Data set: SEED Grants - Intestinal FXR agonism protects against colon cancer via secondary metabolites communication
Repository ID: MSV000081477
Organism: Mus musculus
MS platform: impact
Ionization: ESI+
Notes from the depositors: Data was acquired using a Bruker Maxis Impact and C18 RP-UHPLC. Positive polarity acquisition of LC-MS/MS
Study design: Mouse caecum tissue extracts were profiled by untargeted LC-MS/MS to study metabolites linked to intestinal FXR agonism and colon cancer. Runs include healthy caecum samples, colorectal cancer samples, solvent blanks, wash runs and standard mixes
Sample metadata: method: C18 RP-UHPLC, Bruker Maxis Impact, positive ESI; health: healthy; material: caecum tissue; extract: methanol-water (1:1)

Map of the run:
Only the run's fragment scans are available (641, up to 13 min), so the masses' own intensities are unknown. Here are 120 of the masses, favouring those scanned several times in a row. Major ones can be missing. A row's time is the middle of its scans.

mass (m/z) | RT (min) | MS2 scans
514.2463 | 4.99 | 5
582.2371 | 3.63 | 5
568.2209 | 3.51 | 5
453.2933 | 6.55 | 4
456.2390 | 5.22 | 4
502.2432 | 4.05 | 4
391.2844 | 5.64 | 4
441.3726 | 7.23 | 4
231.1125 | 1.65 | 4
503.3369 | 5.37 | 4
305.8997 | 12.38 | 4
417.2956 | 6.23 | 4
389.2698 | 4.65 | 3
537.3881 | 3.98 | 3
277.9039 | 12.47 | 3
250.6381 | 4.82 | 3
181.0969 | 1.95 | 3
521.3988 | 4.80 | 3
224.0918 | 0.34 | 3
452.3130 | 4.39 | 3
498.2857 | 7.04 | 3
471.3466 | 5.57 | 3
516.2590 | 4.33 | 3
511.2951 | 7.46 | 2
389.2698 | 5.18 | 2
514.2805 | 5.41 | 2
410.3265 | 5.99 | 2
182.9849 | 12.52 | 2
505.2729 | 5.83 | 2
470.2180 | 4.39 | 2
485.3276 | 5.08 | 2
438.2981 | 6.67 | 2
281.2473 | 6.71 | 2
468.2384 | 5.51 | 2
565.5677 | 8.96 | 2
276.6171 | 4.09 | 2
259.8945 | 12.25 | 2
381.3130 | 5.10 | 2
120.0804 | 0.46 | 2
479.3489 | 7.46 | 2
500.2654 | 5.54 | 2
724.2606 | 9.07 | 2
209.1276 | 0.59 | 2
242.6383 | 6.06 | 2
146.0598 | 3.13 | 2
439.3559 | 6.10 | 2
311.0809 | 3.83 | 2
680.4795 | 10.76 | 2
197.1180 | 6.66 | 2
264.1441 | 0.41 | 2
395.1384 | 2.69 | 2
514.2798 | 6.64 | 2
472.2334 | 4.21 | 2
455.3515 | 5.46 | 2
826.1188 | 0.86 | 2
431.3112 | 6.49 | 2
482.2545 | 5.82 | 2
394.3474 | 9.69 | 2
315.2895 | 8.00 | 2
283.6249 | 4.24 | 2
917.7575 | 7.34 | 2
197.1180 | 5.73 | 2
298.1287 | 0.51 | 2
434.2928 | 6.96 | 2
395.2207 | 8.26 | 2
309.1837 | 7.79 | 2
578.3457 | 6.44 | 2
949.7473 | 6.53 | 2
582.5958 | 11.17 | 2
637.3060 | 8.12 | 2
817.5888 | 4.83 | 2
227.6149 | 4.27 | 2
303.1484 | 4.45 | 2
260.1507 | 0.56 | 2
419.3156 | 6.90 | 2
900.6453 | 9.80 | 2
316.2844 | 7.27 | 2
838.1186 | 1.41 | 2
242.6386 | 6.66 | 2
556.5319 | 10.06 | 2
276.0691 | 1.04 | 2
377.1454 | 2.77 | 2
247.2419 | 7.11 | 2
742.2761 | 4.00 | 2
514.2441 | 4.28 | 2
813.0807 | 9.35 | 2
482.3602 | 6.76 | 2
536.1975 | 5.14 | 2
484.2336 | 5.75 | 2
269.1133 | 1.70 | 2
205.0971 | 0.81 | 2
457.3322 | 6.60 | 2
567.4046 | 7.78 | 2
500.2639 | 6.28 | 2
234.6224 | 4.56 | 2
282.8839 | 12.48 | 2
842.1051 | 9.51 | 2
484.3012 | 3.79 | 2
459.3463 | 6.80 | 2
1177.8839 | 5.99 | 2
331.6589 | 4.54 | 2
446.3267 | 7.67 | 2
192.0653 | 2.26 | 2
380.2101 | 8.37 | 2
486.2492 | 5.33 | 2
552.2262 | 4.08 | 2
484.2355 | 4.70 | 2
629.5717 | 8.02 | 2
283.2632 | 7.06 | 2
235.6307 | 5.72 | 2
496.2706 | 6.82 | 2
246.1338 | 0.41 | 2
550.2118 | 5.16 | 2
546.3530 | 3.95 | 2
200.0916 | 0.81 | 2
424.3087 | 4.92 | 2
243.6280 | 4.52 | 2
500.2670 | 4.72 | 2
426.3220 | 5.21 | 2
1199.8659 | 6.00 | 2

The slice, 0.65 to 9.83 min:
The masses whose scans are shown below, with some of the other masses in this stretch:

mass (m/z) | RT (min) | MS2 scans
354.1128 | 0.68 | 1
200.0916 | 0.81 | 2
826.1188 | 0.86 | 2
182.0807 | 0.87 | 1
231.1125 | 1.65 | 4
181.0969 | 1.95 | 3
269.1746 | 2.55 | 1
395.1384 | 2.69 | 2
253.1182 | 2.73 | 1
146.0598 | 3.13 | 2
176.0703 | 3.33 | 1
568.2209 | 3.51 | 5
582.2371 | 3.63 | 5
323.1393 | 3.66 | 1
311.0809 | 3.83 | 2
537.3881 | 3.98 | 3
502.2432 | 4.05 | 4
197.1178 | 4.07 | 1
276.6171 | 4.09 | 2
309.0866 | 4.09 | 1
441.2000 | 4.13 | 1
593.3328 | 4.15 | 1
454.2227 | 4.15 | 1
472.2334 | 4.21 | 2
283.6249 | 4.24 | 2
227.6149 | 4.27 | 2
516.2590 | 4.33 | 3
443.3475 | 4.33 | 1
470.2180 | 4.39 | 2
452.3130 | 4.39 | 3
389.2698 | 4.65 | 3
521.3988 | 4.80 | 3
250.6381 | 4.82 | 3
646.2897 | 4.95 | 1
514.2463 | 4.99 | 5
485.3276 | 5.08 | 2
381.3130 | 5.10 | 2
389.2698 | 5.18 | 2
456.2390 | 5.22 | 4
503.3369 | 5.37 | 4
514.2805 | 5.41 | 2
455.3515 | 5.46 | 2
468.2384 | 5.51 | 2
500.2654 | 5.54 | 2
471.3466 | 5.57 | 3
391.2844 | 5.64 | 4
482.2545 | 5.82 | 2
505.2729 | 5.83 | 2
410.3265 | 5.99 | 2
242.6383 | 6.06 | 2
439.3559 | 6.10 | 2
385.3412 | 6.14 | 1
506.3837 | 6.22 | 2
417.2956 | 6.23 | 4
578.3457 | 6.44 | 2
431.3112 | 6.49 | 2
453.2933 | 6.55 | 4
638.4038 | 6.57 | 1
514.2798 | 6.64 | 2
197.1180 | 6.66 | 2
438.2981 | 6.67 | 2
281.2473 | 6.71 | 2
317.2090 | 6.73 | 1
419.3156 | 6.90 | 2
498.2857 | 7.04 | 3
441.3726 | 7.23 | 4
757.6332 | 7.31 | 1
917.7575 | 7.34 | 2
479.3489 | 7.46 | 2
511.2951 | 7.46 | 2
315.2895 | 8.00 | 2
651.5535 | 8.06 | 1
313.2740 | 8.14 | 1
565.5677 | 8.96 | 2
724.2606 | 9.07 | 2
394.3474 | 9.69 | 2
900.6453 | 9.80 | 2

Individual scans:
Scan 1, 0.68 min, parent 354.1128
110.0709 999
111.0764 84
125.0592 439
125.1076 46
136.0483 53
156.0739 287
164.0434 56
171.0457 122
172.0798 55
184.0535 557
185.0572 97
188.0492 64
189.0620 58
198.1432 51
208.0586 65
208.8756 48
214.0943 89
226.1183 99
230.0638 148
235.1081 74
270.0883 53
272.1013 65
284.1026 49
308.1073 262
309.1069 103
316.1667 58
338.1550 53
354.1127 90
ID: Neutral losses: CH2O2 to 308.1073. By mass alone: 125.0592 C7H9O2+, 110.0709 C5H8N3+. Possible markers: 110.0709 (histidine immonium). No formula scored well. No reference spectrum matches.

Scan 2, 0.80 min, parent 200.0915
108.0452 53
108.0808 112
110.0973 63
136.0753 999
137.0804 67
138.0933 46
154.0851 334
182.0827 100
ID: Composition C9H14NO4+; not identified further. This ion alone may not settle the call.

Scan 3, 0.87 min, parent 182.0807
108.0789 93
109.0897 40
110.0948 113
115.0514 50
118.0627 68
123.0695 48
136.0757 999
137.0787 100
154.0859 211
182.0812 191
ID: Composition C9H12NO3+; not identified further.

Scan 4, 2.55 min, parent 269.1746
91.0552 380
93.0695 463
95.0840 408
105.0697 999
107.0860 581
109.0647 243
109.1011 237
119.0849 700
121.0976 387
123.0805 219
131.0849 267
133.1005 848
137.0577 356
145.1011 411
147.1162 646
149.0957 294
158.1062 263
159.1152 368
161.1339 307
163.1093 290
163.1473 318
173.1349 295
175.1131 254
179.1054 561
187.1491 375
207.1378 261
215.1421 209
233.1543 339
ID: Composition C15H25O4+; not identified further. Class: Prenol lipids.
Chance of each structure for C15H24O4 [M+H]+: 0.06 Deoxydihydro-artemisinin, CC1CCC2C(C)C(O)OC3OC4(C)CCC1C32O4 | 0.04 CC1CCC2C(C)COC3OC4(C)CCC1C32OO4 | 0.90 not listed

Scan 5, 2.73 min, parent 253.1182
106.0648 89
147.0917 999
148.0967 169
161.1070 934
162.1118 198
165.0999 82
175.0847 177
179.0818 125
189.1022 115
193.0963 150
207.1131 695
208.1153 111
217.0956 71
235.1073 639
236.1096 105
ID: C12H17N2O4+; most likely C12H16N2O4 as [M+H]+. No structure assigned.
Chance of each structure for C12H16N2O4 [M+H]+: 0.43 3-ethyl-2,5-pyrazinedipropanoic acid, CCc1nc(CCC(=O)O)cnc1CCC(=O)O | 0.11 Cc1nc(CCC(=O)O)c(C)nc1CCC(=O)O | 0.03 O=C(O)CCCc1cnc(CCCC(=O)O)cn1 (in silico) | 0.43 not listed

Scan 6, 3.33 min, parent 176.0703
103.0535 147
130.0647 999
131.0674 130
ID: C10H10NO2+; most likely C10H9NO2 as [M+H]+. No structure assigned. Class: Indoles and derivatives.
Chance of each structure for C10H9NO2 [M+H]+: 0.35 Indole-3-acetic acid, O=C(O)Cc1c[nH]c2ccccc12 | 0.65 not listed

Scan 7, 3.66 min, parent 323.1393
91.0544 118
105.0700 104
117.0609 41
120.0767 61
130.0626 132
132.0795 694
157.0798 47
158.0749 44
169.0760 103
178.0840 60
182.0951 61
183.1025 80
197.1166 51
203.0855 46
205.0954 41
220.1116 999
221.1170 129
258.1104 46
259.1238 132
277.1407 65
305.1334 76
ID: C19H19N2O3+; most likely C19H18N2O3 as [M+H]+. No structure assigned.
Chance of each structure for C19H18N2O3 [M+H]+: 0.16 O=C(CNC(Cc1ccccc1)C(=O)O)c1c[nH]c2ccccc12 (in silico) | 0.84 not listed

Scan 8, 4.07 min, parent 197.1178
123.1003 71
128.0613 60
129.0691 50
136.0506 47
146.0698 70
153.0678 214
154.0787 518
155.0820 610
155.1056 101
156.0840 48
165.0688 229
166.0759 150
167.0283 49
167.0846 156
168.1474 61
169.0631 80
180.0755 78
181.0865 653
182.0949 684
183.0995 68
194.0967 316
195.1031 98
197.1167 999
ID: Neutral losses: CH5N to 166.0759. By mass alone: 129.0691 C10H9+. No formula scored well. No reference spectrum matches.

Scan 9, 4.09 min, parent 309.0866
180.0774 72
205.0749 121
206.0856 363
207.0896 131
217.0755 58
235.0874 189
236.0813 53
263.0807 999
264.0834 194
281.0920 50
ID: Neutral losses: CH2O2 to 263.0807. [M+H]+ of C17H12N2O4, probably Flazin, O=C(O)c1cc2c([nH]c3ccccc32)c(-c2ccc(CO)o2)n1. Class: Harmala alkaloids.
Chance of each structure for C17H12N2O4 [M+H]+: 0.80 Flazin, O=C(O)c1cc2c([nH]c3ccccc32)c(-c2ccc(CO)o2)n1 | 0.20 not listed

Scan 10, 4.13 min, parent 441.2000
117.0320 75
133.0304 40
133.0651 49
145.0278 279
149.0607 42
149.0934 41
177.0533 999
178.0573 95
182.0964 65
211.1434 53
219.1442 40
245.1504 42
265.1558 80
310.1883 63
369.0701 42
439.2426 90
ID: Composition C24H29N2O6+; not identified further. A better scan would help confirm this.

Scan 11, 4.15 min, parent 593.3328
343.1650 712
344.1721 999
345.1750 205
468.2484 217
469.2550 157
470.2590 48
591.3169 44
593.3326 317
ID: C33H45N4O6+; most likely C33H44N4O6 as [M+H]+. No structure assigned.
Chance of each structure for C33H44N4O6 [M+H]+: 0.12 CCC1=C(C)C(=O)NC1CC1=NC(=Cc2[nH]c(CC3NC(=O)C(CC)C3C)c(C)c2CCC(=O)O)C(CCC(=O)O)=C1C (in silico) | 0.04 CCC=C(C)C(Cc1[nH]c(C=C2N=C(CC3NC(=O)C(C)=C3CC)C(C)=C2CCC(=O)O)c(CCC(=O)O)c1C)NC=O | 0.84 not listed

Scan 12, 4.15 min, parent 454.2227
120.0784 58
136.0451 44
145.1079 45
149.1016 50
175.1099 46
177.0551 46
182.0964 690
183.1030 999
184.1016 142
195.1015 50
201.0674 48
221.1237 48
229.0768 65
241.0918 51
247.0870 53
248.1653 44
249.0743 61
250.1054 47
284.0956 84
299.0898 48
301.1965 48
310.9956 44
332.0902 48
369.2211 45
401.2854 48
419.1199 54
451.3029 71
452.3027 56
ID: Tentative composition C26H32NO6+.

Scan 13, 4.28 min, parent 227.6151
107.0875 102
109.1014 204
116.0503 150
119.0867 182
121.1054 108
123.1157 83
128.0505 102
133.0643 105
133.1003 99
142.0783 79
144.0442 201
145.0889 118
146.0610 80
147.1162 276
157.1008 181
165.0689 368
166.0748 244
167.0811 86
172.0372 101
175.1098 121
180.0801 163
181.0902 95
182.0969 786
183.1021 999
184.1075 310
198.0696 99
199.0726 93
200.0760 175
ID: No formula scored well. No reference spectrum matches.

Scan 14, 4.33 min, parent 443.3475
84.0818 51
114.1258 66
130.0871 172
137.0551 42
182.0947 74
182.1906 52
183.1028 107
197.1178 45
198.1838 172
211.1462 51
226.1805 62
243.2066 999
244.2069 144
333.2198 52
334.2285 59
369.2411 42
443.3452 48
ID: Tentative composition C24H47N2O5+.

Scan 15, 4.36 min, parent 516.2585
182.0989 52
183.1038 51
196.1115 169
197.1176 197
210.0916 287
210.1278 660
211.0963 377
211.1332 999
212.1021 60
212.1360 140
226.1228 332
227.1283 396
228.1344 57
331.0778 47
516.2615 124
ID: Tentative composition C28H38NO8+. A better scan would help confirm this.

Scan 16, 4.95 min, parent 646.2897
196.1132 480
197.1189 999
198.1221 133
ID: No formula scored well. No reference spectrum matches.

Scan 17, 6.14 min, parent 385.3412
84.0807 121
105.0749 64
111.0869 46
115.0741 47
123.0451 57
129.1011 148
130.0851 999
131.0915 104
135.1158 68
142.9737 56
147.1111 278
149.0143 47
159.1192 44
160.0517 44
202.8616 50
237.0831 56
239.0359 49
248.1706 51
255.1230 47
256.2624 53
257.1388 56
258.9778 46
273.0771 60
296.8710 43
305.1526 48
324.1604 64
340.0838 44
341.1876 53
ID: C22H45N2O3+; most likely C22H44N2O3 as [M+H]+. No structure assigned. A better scan would help confirm this.
Chance of each structure for C22H44N2O3 [M+H]+: 0.14 2-amino-6-(hexadecanoylamino)hexanoic acid, CCCCCCCCCCCCCCCC(=O)NCCCCC(N)C(=O)O | 0.13 Lys-C16:0, CCCCCCCCCCCCCCCC(=O)NC(CCCCN)C(=O)O | 0.73 not listed

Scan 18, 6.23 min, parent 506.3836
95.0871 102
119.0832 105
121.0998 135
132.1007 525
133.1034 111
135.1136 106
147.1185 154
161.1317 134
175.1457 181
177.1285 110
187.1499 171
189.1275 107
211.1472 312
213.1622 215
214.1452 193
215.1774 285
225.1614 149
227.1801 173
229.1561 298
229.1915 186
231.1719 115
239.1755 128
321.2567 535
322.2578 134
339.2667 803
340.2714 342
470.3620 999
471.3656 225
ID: Putatively Ile-DCA (C30H51NO5, [M+H]+): CCC(C)C(NC(=O)CCC(C)C1CCC2C3CCC4CC(O)CCC4(C)C3CC(O)C12C)C(=O)O The spectrum does not separate it from Leucine conjugated chenodeoxycholic acid (CC(C)CC(NC(=O)CCC(C)C1CCC2C3C(O)CC4CC(O)CCC4(C)C3CCC12C)C(=O)O).

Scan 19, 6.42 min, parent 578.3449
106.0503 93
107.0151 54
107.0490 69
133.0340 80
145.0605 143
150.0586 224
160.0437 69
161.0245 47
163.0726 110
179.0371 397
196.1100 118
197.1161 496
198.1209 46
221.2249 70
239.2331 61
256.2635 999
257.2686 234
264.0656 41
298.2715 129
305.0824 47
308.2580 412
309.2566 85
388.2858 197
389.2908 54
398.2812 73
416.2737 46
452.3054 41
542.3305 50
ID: By mass alone: 145.0605 C5H9N2O3+, 107.0490 C7H7O+. No formula scored well. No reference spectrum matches.

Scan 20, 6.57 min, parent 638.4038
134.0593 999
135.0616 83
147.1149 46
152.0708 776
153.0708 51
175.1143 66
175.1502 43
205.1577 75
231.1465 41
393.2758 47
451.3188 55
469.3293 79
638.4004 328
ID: C38H56NO7+; most likely C38H55NO7 as [M+H]+. No structure assigned. Class: Prenol lipids.
Chance of each structure for C38H55NO7 [M+H]+: 0.44 CNc1ccccc1C(=O)OC1CC2(C)C(O)CC3(C)C(C(=O)CC4C5(C)CCC(O)C(C)(CO)C5CCC43C)C2CC1(C)C=O | 0.18 CNc1ccccc1C(=O)OC1CC2(C)C(O)CC3(C)C4(C)CCC5C(C)(CO)C(O)CCC5(C)C4CC4OC43C2CC1(C)C=O | 0.38 not listed

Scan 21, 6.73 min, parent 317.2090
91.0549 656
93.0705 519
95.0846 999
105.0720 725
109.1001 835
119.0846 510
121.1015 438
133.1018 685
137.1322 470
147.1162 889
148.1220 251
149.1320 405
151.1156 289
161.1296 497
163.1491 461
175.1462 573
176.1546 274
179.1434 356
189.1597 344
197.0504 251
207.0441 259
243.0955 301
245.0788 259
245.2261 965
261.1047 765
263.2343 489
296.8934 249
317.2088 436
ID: Composition C18H30NaO3+; not identified further. This ion alone may not settle the call.

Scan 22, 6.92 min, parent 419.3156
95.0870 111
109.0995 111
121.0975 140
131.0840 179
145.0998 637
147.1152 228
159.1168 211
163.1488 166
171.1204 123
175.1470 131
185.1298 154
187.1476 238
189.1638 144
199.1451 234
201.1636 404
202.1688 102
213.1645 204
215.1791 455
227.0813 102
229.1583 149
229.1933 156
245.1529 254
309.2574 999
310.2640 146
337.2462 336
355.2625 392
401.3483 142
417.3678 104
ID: Composition C26H43O4+; not identified further. Class: Steroids and steroid derivatives.
Chance of each structure for C26H42O4 [M+H]+: 0.14 COC(=O)CCC(C)C1CCC2C3CCC4CC(OC)CCC4(C)C3CC(=O)C12C | 0.07 COC(=O)CCC(C)C1CCC2C3C(OC)CC4CC(=O)CCC4(C)C3CCC12C | 0.04 COC(=O)CCC(C)C1CCC2C3C(=O)CC4CC(OC)CCC4(C)C3CCC12C | 0.75 not listed

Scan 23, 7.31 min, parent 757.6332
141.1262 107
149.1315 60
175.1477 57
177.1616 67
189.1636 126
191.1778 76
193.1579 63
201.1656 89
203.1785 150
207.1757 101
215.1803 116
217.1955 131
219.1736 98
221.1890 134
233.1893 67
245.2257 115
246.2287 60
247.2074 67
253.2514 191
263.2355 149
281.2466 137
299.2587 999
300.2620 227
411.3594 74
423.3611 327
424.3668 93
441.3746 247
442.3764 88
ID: Composition C48H85O6+; not identified further.

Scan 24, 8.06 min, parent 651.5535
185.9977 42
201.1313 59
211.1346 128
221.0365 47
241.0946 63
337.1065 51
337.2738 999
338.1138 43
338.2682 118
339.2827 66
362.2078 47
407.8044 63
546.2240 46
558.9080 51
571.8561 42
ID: Composition C38H76NaO6+; not identified further.

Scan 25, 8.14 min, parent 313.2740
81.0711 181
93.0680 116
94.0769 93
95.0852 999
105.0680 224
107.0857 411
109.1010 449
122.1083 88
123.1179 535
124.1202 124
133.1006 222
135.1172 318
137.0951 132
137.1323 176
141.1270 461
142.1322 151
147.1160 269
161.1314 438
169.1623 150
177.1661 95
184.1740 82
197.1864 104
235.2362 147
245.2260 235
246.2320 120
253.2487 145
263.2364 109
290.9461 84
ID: C19H37O3+; most likely C19H36O3 as [M+H]+. No structure assigned. Class: Fatty Acyls.
Chance of each structure for C19H36O3 [M+H]+: 0.10 Methyl 10-oxooctadecanoate, CCCCCCCCC(=O)CCCCCCCCC(=O)OC | 0.90 not listed

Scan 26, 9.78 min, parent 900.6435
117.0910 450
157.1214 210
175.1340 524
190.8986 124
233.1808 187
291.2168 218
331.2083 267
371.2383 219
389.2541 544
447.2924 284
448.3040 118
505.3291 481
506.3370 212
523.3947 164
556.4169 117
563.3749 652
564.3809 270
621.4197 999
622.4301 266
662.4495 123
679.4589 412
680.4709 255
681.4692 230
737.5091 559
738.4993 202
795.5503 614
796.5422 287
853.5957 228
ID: By mass alone: 117.0910 C6H13O2+. No formula scored well. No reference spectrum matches.

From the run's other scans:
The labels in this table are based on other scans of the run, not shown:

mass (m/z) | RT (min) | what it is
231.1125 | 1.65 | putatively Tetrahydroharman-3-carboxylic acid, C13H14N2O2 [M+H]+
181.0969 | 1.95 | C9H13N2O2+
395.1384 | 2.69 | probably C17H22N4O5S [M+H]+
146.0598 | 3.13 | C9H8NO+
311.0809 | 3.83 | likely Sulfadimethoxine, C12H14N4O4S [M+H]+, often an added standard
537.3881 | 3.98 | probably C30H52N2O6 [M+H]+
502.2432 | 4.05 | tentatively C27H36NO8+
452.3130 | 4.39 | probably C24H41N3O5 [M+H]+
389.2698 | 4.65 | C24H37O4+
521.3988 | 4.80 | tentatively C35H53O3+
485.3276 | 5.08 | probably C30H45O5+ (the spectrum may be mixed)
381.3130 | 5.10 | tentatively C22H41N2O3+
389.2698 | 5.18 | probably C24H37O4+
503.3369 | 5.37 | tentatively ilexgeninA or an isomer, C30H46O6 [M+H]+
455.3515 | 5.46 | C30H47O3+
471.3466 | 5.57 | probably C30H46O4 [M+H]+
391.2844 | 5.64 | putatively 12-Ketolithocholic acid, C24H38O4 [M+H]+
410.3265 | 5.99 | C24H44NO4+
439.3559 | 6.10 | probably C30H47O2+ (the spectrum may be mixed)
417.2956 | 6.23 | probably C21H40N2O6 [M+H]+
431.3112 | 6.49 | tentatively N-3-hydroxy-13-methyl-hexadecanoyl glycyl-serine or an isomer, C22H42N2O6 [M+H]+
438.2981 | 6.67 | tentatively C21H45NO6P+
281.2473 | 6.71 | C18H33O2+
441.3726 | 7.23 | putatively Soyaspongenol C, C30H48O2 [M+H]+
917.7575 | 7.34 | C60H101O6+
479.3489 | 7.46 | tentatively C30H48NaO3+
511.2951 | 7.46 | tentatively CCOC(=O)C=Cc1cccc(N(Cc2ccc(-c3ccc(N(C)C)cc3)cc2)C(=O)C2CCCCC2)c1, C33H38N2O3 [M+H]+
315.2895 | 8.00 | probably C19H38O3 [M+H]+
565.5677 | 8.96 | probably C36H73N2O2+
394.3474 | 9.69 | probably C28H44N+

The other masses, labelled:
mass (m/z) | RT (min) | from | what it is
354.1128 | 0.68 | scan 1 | unlabelled
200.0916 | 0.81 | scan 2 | probably C9H14NO4+
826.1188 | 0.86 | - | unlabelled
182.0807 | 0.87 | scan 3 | C9H12NO3+
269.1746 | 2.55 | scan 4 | C15H25O4+
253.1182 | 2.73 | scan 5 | probably C12H16N2O4 [M+H]+
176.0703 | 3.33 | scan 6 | probably C10H9NO2 [M+H]+
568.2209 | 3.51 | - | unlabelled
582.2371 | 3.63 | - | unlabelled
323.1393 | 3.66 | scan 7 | probably C19H18N2O3 [M+H]+
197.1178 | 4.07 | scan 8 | unlabelled
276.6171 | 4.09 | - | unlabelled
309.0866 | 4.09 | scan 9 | likely Flazin, C17H12N2O4 [M+H]+
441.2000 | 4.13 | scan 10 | probably C24H29N2O6+
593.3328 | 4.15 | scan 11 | probably C33H44N4O6 [M+H]+
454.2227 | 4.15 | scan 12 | tentatively C26H32NO6+
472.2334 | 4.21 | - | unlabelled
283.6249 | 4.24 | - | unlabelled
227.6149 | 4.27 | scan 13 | unlabelled
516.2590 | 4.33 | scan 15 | tentatively C28H38NO8+
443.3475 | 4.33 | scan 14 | tentatively C24H47N2O5+
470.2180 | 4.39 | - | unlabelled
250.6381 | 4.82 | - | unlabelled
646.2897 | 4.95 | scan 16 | unlabelled
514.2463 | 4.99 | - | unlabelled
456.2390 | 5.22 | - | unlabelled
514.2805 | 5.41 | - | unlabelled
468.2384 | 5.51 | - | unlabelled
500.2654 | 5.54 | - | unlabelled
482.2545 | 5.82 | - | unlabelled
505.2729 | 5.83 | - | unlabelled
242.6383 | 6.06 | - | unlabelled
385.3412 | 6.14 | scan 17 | probably C22H44N2O3 [M+H]+
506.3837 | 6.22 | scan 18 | putatively Ile-DCA or an isomer, C30H51NO5 [M+H]+
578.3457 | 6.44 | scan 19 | unlabelled
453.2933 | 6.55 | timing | probably [M+Na]+ of the molecule that gives 431.3112 (C22H42N2O6)
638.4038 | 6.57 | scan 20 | probably C38H55NO7 [M+H]+
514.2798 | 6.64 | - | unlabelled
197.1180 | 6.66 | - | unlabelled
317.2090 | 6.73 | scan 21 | probably C18H30NaO3+
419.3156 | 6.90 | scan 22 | C26H43O4+
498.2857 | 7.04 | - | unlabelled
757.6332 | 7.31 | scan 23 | C48H85O6+
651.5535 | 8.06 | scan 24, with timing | probably [2M+Na]+ of the molecule that gives 315.2895 (C19H38O3)
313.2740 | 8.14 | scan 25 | probably C19H36O3 [M+H]+
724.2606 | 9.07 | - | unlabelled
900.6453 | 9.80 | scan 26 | unlabelled

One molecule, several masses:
- At 6.49 min, 2 masses probably come from one molecule, tentatively N-3-hydroxy-13-methyl-hexadecanoyl glycyl-serine or an isomer (C22H42N2O6): 431.3112 [M+H]+ and 453.2933 [M+Na]+.
- At 8.00 min, 2 masses probably come from one molecule, C19H38O3: 315.2895 [M+H]+ and 651.5535 [2M+Na]+.